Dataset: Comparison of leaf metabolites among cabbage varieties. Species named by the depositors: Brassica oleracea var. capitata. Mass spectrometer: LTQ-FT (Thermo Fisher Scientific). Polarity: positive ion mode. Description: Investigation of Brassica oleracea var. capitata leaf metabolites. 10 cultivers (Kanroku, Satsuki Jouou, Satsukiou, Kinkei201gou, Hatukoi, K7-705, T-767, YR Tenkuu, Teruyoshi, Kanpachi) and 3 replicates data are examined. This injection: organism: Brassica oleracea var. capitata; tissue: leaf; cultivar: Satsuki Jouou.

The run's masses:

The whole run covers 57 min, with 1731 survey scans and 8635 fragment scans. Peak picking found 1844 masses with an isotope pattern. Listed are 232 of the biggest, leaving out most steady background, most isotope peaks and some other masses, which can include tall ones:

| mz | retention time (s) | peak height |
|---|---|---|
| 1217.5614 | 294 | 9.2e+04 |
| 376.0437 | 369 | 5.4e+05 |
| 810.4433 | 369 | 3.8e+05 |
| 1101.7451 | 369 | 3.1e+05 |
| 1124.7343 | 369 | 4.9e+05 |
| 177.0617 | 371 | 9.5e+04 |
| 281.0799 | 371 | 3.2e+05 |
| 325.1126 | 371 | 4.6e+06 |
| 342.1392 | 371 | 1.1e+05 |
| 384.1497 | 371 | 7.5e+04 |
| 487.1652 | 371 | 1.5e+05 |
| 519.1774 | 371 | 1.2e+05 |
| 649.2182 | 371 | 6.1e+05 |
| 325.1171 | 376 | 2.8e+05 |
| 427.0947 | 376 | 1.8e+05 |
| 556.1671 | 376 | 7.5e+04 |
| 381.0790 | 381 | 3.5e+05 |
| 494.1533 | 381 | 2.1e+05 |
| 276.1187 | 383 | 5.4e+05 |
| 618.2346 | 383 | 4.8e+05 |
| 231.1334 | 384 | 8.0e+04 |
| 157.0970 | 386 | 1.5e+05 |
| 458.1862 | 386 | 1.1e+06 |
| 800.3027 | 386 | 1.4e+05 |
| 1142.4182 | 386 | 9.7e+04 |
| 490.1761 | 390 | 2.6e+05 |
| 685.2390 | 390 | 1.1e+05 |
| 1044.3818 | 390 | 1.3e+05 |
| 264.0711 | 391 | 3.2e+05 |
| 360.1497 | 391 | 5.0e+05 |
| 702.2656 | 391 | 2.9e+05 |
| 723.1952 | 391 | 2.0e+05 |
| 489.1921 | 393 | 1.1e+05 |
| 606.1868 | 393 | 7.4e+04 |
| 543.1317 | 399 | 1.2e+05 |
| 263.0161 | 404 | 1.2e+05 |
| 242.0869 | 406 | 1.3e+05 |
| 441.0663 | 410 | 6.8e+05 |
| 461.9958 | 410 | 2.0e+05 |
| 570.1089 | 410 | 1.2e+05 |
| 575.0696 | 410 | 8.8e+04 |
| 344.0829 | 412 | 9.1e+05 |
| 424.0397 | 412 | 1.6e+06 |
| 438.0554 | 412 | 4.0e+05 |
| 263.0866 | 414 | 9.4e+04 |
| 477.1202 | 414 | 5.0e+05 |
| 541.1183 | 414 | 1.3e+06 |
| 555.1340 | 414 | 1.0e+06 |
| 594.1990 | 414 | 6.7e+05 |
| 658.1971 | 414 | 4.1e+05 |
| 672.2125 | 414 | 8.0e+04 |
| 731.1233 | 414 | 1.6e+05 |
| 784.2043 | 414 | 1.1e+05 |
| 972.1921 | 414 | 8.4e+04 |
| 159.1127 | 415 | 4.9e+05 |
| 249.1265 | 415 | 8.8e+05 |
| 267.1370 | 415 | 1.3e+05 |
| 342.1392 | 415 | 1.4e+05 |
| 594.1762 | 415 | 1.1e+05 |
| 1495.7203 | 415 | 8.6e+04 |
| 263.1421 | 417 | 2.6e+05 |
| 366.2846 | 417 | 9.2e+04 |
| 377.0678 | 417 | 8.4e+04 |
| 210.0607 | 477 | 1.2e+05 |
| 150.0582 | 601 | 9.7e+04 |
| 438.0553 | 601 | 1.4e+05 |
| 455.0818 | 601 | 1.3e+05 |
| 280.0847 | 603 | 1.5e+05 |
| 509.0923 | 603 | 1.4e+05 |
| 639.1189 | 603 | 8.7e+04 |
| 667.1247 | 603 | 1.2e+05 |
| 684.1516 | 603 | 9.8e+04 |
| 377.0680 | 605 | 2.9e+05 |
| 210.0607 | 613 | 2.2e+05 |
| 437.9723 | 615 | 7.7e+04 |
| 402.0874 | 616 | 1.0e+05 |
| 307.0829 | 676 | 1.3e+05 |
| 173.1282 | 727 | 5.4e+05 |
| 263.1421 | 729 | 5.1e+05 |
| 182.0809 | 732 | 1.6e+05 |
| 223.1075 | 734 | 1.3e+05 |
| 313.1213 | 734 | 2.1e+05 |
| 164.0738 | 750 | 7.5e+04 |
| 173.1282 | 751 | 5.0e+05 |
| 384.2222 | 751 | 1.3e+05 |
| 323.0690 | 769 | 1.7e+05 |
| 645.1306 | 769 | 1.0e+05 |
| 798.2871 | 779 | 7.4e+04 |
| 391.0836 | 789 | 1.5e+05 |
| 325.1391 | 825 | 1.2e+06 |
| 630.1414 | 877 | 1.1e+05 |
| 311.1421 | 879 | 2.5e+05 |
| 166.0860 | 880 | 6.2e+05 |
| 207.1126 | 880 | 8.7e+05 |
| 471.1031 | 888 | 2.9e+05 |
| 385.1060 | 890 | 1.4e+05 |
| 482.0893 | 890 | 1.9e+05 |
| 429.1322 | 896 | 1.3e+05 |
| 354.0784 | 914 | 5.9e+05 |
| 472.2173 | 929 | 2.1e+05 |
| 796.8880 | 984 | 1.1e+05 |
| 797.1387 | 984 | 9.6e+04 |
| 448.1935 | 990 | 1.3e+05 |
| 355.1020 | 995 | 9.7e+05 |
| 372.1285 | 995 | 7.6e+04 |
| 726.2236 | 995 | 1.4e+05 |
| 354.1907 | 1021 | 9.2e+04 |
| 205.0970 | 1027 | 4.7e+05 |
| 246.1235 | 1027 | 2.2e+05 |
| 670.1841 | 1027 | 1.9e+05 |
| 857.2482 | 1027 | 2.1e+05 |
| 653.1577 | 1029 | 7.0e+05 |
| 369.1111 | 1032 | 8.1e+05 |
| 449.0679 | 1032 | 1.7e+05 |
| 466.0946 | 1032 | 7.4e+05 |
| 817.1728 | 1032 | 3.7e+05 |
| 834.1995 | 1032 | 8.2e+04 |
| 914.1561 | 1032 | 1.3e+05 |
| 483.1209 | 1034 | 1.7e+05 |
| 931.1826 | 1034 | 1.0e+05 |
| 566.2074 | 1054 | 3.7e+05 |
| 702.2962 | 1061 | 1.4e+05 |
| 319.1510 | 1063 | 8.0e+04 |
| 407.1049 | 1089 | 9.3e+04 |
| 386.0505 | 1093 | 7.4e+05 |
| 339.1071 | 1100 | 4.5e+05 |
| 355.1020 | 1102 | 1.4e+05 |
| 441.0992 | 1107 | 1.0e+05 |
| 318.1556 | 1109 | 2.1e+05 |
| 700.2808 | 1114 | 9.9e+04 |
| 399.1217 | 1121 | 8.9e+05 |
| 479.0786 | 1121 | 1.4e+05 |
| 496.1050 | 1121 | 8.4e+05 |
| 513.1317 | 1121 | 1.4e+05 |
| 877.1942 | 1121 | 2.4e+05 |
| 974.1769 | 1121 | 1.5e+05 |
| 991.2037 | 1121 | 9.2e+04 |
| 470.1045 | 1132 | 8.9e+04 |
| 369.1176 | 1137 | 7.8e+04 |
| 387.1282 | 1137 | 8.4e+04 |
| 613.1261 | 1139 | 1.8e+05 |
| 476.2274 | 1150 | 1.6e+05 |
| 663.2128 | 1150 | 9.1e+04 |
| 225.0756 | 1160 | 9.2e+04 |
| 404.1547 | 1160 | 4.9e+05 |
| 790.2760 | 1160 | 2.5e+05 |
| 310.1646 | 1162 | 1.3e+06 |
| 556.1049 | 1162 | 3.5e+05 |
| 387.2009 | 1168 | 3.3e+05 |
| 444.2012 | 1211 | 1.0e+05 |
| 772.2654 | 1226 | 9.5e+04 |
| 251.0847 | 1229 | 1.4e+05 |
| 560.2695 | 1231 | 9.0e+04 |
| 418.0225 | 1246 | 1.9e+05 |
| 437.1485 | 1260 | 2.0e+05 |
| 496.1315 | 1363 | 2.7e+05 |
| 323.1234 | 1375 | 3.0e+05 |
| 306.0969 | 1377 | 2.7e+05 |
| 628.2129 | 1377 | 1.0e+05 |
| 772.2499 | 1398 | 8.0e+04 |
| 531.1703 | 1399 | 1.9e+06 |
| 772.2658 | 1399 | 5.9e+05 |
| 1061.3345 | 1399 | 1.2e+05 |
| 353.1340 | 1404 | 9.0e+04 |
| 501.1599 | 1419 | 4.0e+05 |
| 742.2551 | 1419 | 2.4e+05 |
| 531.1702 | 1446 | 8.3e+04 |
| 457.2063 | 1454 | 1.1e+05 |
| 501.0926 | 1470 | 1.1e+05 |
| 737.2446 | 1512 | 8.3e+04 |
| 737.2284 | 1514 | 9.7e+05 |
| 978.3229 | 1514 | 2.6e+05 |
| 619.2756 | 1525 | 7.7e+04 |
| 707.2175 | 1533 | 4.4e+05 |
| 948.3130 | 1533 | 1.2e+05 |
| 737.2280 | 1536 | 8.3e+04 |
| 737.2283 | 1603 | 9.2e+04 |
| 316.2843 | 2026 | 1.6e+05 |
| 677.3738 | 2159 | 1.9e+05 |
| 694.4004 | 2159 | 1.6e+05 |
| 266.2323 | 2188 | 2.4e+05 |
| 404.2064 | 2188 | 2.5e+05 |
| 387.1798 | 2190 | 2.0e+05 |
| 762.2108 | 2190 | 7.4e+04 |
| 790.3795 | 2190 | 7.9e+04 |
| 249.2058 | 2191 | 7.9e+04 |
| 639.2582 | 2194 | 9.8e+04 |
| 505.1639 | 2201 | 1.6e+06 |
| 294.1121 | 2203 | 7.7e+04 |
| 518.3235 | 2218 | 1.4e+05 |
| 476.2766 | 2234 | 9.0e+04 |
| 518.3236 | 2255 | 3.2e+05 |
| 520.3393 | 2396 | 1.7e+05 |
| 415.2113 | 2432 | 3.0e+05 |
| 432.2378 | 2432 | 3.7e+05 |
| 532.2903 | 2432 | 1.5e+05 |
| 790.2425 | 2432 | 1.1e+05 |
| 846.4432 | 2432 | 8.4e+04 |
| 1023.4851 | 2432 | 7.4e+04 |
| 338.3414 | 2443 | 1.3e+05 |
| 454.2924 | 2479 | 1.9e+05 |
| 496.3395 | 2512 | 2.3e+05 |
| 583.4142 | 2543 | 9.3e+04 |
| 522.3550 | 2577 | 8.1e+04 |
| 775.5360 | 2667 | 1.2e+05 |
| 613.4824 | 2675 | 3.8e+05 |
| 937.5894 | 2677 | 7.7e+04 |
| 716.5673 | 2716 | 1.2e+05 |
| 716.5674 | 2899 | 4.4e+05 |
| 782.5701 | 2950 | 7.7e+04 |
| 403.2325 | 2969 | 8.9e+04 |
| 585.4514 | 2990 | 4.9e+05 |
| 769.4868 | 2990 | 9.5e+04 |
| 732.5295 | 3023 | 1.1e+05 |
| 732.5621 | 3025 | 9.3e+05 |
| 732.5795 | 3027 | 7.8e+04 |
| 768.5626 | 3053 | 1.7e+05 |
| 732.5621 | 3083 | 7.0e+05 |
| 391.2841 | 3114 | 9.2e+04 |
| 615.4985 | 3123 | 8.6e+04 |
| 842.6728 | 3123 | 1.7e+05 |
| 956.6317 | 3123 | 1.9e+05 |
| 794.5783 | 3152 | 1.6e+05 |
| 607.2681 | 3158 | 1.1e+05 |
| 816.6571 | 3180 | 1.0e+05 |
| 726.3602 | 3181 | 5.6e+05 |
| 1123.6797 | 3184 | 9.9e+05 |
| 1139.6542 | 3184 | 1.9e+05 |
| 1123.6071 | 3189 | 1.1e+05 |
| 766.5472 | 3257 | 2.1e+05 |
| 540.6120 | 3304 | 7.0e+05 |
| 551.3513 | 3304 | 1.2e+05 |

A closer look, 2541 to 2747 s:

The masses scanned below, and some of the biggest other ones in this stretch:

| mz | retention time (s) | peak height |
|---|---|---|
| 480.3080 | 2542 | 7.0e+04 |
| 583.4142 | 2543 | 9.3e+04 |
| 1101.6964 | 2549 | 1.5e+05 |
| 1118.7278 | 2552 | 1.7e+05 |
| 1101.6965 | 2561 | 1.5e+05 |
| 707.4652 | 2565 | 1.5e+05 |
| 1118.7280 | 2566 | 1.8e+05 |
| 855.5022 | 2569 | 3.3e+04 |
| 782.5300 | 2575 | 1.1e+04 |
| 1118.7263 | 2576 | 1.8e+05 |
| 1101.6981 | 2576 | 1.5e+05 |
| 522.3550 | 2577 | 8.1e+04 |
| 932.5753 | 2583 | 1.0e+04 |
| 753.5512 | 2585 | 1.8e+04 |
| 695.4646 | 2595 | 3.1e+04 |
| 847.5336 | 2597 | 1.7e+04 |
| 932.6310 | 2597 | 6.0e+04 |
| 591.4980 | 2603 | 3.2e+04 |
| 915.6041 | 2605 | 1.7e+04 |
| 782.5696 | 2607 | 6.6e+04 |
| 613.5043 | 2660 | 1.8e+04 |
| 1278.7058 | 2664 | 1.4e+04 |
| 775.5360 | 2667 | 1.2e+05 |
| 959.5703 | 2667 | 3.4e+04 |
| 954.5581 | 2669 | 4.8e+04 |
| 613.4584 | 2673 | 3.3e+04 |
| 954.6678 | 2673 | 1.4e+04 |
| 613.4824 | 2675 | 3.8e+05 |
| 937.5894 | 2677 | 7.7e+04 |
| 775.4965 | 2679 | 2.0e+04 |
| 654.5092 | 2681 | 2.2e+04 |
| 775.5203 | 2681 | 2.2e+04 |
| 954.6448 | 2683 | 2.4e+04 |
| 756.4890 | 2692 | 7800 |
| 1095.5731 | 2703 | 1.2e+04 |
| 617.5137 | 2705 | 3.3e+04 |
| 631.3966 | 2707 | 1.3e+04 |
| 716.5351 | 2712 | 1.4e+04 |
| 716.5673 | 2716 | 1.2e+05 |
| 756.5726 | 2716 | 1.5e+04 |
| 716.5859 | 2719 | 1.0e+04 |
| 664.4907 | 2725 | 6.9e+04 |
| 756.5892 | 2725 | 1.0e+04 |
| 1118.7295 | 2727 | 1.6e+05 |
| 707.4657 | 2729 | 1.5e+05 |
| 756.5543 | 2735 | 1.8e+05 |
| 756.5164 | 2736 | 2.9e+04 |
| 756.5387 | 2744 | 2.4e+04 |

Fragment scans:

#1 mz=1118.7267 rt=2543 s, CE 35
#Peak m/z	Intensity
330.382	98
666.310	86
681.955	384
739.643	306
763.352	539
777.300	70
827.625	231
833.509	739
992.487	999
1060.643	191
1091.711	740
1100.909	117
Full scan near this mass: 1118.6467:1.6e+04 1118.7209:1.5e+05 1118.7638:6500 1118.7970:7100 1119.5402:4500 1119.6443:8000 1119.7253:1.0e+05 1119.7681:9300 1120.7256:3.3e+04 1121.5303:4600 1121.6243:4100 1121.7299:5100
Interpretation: Ion formula probably C60H96N9O11+. This ion alone may not settle the call.
Annotated peaks:
  1091.711: C59H95N8O11+ (loss of HCN)
  1060.643: C56H86N9O11+ (loss of C4H10)
  763.352: C40H51N4O11+

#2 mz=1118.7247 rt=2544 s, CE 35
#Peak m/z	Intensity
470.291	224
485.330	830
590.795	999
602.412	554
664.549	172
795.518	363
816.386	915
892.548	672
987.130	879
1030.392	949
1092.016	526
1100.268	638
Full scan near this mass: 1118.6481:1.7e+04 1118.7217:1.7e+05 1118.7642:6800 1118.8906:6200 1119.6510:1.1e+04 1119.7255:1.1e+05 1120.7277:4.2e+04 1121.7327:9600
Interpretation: Ion formula probably C60H96N9O11+. This ion alone may not settle the call. Some main peaks are unassigned, so the spectrum may be mixed.

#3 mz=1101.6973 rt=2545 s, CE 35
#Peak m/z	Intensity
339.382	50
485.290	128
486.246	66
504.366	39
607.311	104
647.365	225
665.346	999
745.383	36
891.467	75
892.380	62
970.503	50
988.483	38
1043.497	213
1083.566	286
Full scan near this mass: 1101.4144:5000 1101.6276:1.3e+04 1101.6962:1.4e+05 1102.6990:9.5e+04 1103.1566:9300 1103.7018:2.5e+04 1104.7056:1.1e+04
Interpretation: Tentatively Aureobasidin A, CCC(C)C1NC(=O)C2CCCN2C(=O)C(Cc2ccccc2)N(C)C(=O)C(Cc2ccccc2)NC(=O)C(C(C)C)N(C)C(=O)C(C(C)CC)OC(=O)C(C(C)(C)O)N(C)C(=O)C(CC(C)C)NC(=O)C(C(C)C)N(C)C1=O or a related isomer (C60H92N8O11, [M+H]+). A better scan would help confirm this.
Annotated peaks:
  891.467: C45H63N8O11+

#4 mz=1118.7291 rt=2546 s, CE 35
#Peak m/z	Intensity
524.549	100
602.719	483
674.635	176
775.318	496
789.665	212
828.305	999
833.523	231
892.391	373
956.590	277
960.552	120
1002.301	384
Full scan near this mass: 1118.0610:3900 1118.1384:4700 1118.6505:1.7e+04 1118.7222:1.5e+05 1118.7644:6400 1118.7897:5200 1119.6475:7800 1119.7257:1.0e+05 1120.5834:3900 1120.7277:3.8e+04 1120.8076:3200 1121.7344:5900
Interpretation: Ion formula probably C60H96N9O11+. This ion alone may not settle the call. Some main peaks are unassigned, so the spectrum may be mixed.

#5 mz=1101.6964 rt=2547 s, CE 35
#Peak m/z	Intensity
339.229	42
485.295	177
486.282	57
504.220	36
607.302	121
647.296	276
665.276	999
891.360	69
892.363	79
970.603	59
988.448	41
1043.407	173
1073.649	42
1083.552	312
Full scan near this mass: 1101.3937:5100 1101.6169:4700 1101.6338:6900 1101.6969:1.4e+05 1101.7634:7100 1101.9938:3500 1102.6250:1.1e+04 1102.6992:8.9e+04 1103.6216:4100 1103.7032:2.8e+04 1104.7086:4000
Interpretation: Tentatively Aureobasidin A, CCC(C)C1NC(=O)C2CCCN2C(=O)C(Cc2ccccc2)N(C)C(=O)C(Cc2ccccc2)NC(=O)C(C(C)C)N(C)C(=O)C(C(C)CC)OC(=O)C(C(C)(C)O)N(C)C(=O)C(CC(C)C)NC(=O)C(C(C)C)N(C)C1=O or a related isomer (C60H92N8O11, [M+H]+). A better scan would help confirm this.

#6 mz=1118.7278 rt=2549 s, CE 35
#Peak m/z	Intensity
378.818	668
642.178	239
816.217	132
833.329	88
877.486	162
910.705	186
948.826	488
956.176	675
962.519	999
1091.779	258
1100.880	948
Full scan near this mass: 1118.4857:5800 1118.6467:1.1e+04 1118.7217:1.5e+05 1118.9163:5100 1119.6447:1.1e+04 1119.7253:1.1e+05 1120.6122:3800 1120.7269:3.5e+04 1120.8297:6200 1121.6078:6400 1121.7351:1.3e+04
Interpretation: Ion formula probably C60H96N9O11+. This ion alone may not settle the call. Some main peaks are unassigned, so the spectrum may be mixed.

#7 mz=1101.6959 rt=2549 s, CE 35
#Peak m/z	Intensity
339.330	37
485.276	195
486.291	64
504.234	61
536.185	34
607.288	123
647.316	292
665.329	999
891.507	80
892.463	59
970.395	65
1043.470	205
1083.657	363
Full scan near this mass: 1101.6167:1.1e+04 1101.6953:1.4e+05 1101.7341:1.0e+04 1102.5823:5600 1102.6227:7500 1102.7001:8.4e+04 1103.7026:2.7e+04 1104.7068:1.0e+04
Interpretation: Tentatively Aureobasidin A, CCC(C)C1NC(=O)C2CCCN2C(=O)C(Cc2ccccc2)N(C)C(=O)C(Cc2ccccc2)NC(=O)C(C(C)C)N(C)C(=O)C(C(C)CC)OC(=O)C(C(C)(C)O)N(C)C(=O)C(CC(C)C)NC(=O)C(C(C)C)N(C)C1=O or a related isomer (C60H92N8O11, [M+H]+).
Annotated peaks:
  891.507: C49H71N4O11+

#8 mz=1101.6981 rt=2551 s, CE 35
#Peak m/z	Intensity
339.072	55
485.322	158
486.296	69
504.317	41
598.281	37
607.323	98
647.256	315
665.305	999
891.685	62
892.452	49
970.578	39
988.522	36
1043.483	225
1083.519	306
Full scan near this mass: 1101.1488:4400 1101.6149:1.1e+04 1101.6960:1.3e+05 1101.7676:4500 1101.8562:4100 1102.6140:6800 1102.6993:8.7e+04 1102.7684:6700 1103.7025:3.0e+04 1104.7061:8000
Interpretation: Tentatively Aureobasidin A, CCC(C)C1NC(=O)C2CCCN2C(=O)C(Cc2ccccc2)N(C)C(=O)C(Cc2ccccc2)NC(=O)C(C(C)C)N(C)C(=O)C(C(C)CC)OC(=O)C(C(C)(C)O)N(C)C(=O)C(CC(C)C)NC(=O)C(C(C)C)N(C)C1=O or a related isomer (C60H92N8O11, [M+H]+). A better scan would help confirm this.

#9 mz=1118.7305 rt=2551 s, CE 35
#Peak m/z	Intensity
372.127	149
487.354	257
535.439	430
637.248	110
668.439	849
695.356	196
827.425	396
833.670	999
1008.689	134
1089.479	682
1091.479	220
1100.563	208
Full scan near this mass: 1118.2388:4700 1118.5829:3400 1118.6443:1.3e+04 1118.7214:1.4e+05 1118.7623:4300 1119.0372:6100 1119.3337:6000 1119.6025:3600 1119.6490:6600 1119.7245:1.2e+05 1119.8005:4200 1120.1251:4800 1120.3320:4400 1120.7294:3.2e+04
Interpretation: Ion formula probably C60H96N9O11+. This ion alone may not settle the call.

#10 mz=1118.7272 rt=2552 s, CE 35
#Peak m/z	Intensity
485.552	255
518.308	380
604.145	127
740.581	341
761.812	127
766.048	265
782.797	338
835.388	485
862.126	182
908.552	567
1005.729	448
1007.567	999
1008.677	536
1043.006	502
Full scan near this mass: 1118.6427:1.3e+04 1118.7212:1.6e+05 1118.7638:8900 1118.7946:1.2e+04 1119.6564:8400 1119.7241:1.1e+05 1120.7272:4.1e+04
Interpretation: Ion formula probably C60H96N9O11+. This ion alone may not settle the call.

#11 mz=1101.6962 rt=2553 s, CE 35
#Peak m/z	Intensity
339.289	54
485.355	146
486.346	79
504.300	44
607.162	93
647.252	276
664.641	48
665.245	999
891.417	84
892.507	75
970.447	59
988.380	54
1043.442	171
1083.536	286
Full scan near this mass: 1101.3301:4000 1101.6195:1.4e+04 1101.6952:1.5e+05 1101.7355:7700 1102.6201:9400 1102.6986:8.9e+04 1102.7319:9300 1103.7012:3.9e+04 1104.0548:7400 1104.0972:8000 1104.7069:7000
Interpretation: Tentatively Aureobasidin A, CCC(C)C1NC(=O)C2CCCN2C(=O)C(Cc2ccccc2)N(C)C(=O)C(Cc2ccccc2)NC(=O)C(C(C)C)N(C)C(=O)C(C(C)CC)OC(=O)C(C(C)(C)O)N(C)C(=O)C(CC(C)C)NC(=O)C(C(C)C)N(C)C1=O or a related isomer (C60H92N8O11, [M+H]+). A better scan would help confirm this.
Annotated peaks:
  892.507: C48H70N5O11+
  665.245: C33H37N4O11+
  607.162: C29H27N4O11+

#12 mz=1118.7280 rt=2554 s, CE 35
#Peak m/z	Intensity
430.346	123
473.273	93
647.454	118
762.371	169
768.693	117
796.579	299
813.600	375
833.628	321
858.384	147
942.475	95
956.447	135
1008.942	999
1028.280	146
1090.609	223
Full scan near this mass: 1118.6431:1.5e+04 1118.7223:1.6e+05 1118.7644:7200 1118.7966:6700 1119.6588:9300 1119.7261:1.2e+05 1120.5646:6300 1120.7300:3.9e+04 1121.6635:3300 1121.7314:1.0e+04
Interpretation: Ion formula probably C60H96N9O11+. This ion alone may not settle the call. Some main peaks are unassigned, so the spectrum may be mixed.

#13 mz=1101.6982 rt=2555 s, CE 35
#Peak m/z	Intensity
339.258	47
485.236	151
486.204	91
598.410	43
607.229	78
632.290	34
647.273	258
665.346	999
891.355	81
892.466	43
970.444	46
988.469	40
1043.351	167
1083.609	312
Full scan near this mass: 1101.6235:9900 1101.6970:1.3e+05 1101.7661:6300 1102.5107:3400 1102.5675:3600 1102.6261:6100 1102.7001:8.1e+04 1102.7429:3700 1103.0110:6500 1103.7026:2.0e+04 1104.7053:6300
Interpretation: Tentatively Aureobasidin A, CCC(C)C1NC(=O)C2CCCN2C(=O)C(Cc2ccccc2)N(C)C(=O)C(Cc2ccccc2)NC(=O)C(C(C)C)N(C)C(=O)C(C(C)CC)OC(=O)C(C(C)(C)O)N(C)C(=O)C(CC(C)C)NC(=O)C(C(C)C)N(C)C1=O or a related isomer (C60H92N8O11, [M+H]+). A better scan would help confirm this.
Annotated peaks:
  339.258: C14H35N4O5+

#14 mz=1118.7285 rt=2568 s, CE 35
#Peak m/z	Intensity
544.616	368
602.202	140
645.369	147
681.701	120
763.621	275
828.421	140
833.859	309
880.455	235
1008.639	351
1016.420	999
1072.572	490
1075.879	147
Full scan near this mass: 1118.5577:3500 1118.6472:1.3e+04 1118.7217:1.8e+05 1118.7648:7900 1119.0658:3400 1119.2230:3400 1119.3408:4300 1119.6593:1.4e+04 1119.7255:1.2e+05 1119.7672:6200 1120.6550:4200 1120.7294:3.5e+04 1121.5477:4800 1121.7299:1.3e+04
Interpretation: Ion formula probably C60H96N9O11+. This ion alone may not settle the call. Some main peaks are unassigned, so the spectrum may be mixed.

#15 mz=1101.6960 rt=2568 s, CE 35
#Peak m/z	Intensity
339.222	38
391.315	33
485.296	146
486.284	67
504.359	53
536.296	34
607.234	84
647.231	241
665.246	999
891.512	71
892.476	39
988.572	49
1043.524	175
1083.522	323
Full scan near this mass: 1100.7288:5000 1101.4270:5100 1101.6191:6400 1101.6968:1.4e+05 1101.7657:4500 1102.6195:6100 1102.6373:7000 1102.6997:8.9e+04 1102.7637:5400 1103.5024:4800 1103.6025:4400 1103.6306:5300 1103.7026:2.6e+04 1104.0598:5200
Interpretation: Tentatively Aureobasidin A, CCC(C)C1NC(=O)C2CCCN2C(=O)C(Cc2ccccc2)N(C)C(=O)C(Cc2ccccc2)NC(=O)C(C(C)C)N(C)C(=O)C(C(C)CC)OC(=O)C(C(C)(C)O)N(C)C(=O)C(CC(C)C)NC(=O)C(C(C)C)N(C)C1=O or a related isomer (C60H92N8O11, [M+H]+).
Annotated peaks:
  988.572: C53H78N7O11+
  891.512: C49H71N4O11+
  665.246: C33H37N4O11+
  647.231: C33H35N4O10+

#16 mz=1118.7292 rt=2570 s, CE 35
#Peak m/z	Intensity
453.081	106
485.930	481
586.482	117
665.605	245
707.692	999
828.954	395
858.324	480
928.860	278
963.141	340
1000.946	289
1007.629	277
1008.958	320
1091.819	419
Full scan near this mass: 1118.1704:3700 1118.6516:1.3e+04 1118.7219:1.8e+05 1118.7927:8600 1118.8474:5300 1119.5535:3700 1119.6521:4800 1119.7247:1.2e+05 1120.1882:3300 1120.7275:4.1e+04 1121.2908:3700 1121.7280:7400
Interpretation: Ion formula probably C60H96N9O11+. This ion alone may not settle the call. Some main peaks are unassigned, so the spectrum may be mixed.

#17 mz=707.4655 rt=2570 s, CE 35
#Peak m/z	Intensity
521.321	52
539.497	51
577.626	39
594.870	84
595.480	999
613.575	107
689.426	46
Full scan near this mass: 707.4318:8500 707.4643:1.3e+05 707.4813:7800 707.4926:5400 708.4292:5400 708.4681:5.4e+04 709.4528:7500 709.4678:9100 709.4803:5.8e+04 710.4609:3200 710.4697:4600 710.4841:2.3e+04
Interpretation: Ion formula probably C38H69NaO8P+. This ion alone may not settle the call.

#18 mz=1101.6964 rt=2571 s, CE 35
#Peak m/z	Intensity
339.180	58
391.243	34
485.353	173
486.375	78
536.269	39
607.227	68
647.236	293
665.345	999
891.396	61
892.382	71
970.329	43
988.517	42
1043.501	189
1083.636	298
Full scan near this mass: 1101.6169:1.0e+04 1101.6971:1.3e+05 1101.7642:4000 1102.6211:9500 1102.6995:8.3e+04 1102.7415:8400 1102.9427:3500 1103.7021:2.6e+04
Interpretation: Tentatively Aureobasidin A, CCC(C)C1NC(=O)C2CCCN2C(=O)C(Cc2ccccc2)N(C)C(=O)C(Cc2ccccc2)NC(=O)C(C(C)C)N(C)C(=O)C(C(C)CC)OC(=O)C(C(C)(C)O)N(C)C(=O)C(CC(C)C)NC(=O)C(C(C)C)N(C)C1=O or a related isomer (C60H92N8O11, [M+H]+).

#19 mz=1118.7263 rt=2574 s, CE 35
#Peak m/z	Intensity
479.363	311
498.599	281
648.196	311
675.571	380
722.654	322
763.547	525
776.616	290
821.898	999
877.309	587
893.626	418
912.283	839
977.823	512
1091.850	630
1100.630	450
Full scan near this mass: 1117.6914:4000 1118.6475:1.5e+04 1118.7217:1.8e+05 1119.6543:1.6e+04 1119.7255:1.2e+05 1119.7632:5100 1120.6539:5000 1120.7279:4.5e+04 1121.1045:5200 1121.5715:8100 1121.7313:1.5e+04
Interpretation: Ion formula probably C60H96N9O11+. This ion alone may not settle the call. Some main peaks are unassigned, so the spectrum may be mixed.

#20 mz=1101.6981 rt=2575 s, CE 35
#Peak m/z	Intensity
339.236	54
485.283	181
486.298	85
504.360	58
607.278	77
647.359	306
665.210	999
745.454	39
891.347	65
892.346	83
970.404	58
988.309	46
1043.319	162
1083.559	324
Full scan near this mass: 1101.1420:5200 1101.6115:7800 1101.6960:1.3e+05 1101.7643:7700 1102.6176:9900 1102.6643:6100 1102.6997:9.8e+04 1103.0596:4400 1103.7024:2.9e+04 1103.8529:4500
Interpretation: Tentatively Aureobasidin A, CCC(C)C1NC(=O)C2CCCN2C(=O)C(Cc2ccccc2)N(C)C(=O)C(Cc2ccccc2)NC(=O)C(C(C)C)N(C)C(=O)C(C(C)CC)OC(=O)C(C(C)(C)O)N(C)C(=O)C(CC(C)C)NC(=O)C(C(C)C)N(C)C1=O or a related isomer (C60H92N8O11, [M+H]+). A better scan would help confirm this.

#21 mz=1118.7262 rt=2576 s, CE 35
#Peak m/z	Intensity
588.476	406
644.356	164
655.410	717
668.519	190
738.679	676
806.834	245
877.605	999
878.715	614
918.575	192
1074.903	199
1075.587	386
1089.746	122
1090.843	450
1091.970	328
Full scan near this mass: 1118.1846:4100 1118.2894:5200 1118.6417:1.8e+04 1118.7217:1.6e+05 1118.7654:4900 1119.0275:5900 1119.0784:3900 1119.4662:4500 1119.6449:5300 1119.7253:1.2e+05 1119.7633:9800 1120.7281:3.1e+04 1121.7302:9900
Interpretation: Ion formula probably C60H96N9O11+. This ion alone may not settle the call.

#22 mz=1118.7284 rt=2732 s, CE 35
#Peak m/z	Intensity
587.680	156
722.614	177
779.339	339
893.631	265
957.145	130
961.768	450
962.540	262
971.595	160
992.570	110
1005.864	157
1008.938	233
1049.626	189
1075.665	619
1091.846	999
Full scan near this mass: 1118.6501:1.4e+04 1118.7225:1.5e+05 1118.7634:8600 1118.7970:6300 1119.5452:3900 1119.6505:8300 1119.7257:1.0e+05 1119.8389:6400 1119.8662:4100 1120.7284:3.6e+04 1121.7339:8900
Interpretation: Ion formula probably C60H96N9O11+. This ion alone may not settle the call.
Annotated peaks:
  962.540: C49H72N9O11+
  779.339: C37H47N8O11+

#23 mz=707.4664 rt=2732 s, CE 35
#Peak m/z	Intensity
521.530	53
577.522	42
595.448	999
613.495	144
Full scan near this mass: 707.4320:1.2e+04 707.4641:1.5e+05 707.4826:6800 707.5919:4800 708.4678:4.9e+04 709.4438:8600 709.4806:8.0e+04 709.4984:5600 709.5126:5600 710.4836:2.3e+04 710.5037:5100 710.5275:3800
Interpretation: A weak lead: PA 35:3, C38H69O8P, [M+Na]+. This ion alone may not settle the call.
Annotated peaks:
  577.522: C37H69O4+
  521.530: C35H69O2+

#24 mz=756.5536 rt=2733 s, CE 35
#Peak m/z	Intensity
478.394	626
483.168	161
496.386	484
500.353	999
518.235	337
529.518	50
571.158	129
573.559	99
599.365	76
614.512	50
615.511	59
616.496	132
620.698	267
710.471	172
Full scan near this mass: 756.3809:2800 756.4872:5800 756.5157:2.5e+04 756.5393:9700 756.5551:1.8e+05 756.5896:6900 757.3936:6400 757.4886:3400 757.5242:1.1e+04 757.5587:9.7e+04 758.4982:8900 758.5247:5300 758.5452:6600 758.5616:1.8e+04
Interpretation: Ion formula probably C42H79NO8P+.
Annotated peaks:
  616.496: C38H66NO5+
  615.511: C36H72O5P+
  599.365: C32H56O8P+
  573.559: C39H73O2+
  529.518: C33H69O4+
  500.353: C27H51NO5P+

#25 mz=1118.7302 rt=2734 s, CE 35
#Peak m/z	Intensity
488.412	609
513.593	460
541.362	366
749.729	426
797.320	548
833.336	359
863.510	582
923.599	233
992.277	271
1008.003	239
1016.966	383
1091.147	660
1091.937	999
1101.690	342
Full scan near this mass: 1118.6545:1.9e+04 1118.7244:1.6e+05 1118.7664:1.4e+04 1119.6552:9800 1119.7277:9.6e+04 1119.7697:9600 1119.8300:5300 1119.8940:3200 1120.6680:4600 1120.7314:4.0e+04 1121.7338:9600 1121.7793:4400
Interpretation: Ion formula probably C60H96N9O11+. This ion alone may not settle the call. Some main peaks are unassigned, so the spectrum may be mixed.

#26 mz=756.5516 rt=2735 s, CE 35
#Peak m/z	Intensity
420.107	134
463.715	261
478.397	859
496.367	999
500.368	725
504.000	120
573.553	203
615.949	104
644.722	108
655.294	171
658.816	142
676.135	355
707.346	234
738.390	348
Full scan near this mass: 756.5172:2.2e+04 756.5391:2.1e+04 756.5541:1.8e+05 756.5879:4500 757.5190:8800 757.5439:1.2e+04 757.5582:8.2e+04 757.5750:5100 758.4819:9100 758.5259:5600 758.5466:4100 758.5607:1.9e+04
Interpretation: Ion formula probably C42H79NO8P+.
Annotated peaks:
  500.368: C24H55NO7P+

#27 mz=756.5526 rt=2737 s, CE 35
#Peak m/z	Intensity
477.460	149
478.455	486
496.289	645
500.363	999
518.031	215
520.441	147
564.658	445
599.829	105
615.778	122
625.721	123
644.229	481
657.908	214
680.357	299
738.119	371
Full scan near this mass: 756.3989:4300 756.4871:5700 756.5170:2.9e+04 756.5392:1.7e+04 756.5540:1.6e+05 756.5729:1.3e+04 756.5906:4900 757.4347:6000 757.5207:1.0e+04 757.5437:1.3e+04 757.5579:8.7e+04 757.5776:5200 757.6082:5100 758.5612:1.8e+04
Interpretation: Ion formula probably C42H79NO8P+. A better scan would help confirm this.

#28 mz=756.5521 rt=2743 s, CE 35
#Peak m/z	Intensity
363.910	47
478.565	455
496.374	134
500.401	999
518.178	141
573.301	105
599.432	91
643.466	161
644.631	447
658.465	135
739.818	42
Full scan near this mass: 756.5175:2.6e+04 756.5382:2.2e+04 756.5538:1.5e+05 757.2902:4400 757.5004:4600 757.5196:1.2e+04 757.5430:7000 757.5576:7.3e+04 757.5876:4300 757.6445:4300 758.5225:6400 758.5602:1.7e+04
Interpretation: Ion formula probably C42H79NO8P+.
Annotated peaks:
  658.465: C39H65NO5P+
  643.466: C36H68O7P+
  496.374: C25H55NO6P+

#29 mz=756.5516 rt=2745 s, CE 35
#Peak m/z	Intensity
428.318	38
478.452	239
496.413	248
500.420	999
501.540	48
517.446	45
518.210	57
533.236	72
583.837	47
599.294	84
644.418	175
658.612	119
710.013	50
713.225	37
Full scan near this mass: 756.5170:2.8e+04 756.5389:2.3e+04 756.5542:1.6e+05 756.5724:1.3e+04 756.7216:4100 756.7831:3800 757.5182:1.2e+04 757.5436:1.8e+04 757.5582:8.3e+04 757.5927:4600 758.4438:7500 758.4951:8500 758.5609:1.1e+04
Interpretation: Ion formula probably C42H79NO8P+.
Annotated peaks:
  501.540: C36H69+
  500.420: C29H59NO3P+
  496.413: C26H59NO5P+

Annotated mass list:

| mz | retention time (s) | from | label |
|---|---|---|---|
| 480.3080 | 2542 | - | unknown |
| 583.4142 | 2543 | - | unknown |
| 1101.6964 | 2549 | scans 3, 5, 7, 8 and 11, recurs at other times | tentatively Aureobasidin A or an isomer, C60H92N8O11 [M+H]+ (perhaps background, or a peak's tail) |
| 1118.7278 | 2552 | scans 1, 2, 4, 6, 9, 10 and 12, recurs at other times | tentatively C60H96N9O11+ (perhaps background, or a peak's tail) |
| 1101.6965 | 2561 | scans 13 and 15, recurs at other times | tentatively Aureobasidin A or an isomer, C60H92N8O11 [M+H]+ (perhaps background, or a peak's tail) |
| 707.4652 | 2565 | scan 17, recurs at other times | tentatively C38H69NaO8P+ (perhaps background, or a peak's tail) |
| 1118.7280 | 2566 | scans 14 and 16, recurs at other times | tentatively C60H96N9O11+ (the spectrum may be mixed) (perhaps background, or a peak's tail) |
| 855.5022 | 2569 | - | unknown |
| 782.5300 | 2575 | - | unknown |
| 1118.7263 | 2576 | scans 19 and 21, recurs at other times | tentatively C60H96N9O11+ (the spectrum may be mixed) (perhaps background, or a peak's tail) |
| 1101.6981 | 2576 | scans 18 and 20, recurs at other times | tentatively Aureobasidin A or an isomer, C60H92N8O11 [M+H]+ (perhaps background, or a peak's tail) |
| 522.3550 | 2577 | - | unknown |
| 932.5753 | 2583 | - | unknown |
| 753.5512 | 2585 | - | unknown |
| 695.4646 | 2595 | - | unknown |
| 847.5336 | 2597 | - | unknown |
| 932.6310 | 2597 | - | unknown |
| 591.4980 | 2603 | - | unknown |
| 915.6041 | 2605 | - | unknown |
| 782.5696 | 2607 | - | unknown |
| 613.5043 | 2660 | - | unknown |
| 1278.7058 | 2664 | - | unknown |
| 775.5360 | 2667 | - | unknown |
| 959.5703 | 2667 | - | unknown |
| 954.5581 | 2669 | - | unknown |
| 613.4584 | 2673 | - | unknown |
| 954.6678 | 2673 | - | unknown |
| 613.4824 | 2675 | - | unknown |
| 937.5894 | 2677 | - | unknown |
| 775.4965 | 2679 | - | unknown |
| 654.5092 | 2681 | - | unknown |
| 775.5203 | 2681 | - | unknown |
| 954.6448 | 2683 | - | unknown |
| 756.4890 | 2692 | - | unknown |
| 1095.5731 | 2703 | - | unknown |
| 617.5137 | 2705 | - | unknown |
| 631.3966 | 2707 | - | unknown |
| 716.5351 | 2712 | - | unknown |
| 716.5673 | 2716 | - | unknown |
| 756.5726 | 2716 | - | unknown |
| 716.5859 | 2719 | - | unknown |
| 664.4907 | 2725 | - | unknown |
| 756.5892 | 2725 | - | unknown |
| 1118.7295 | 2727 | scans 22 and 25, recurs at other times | tentatively C60H96N9O11+ (perhaps background, or a peak's tail) |
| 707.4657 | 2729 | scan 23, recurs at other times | tentatively PA 35:3, C38H69O8P [M+Na]+ (perhaps background, or a peak's tail) |
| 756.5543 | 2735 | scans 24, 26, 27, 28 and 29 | tentatively C42H79NO8P+ |
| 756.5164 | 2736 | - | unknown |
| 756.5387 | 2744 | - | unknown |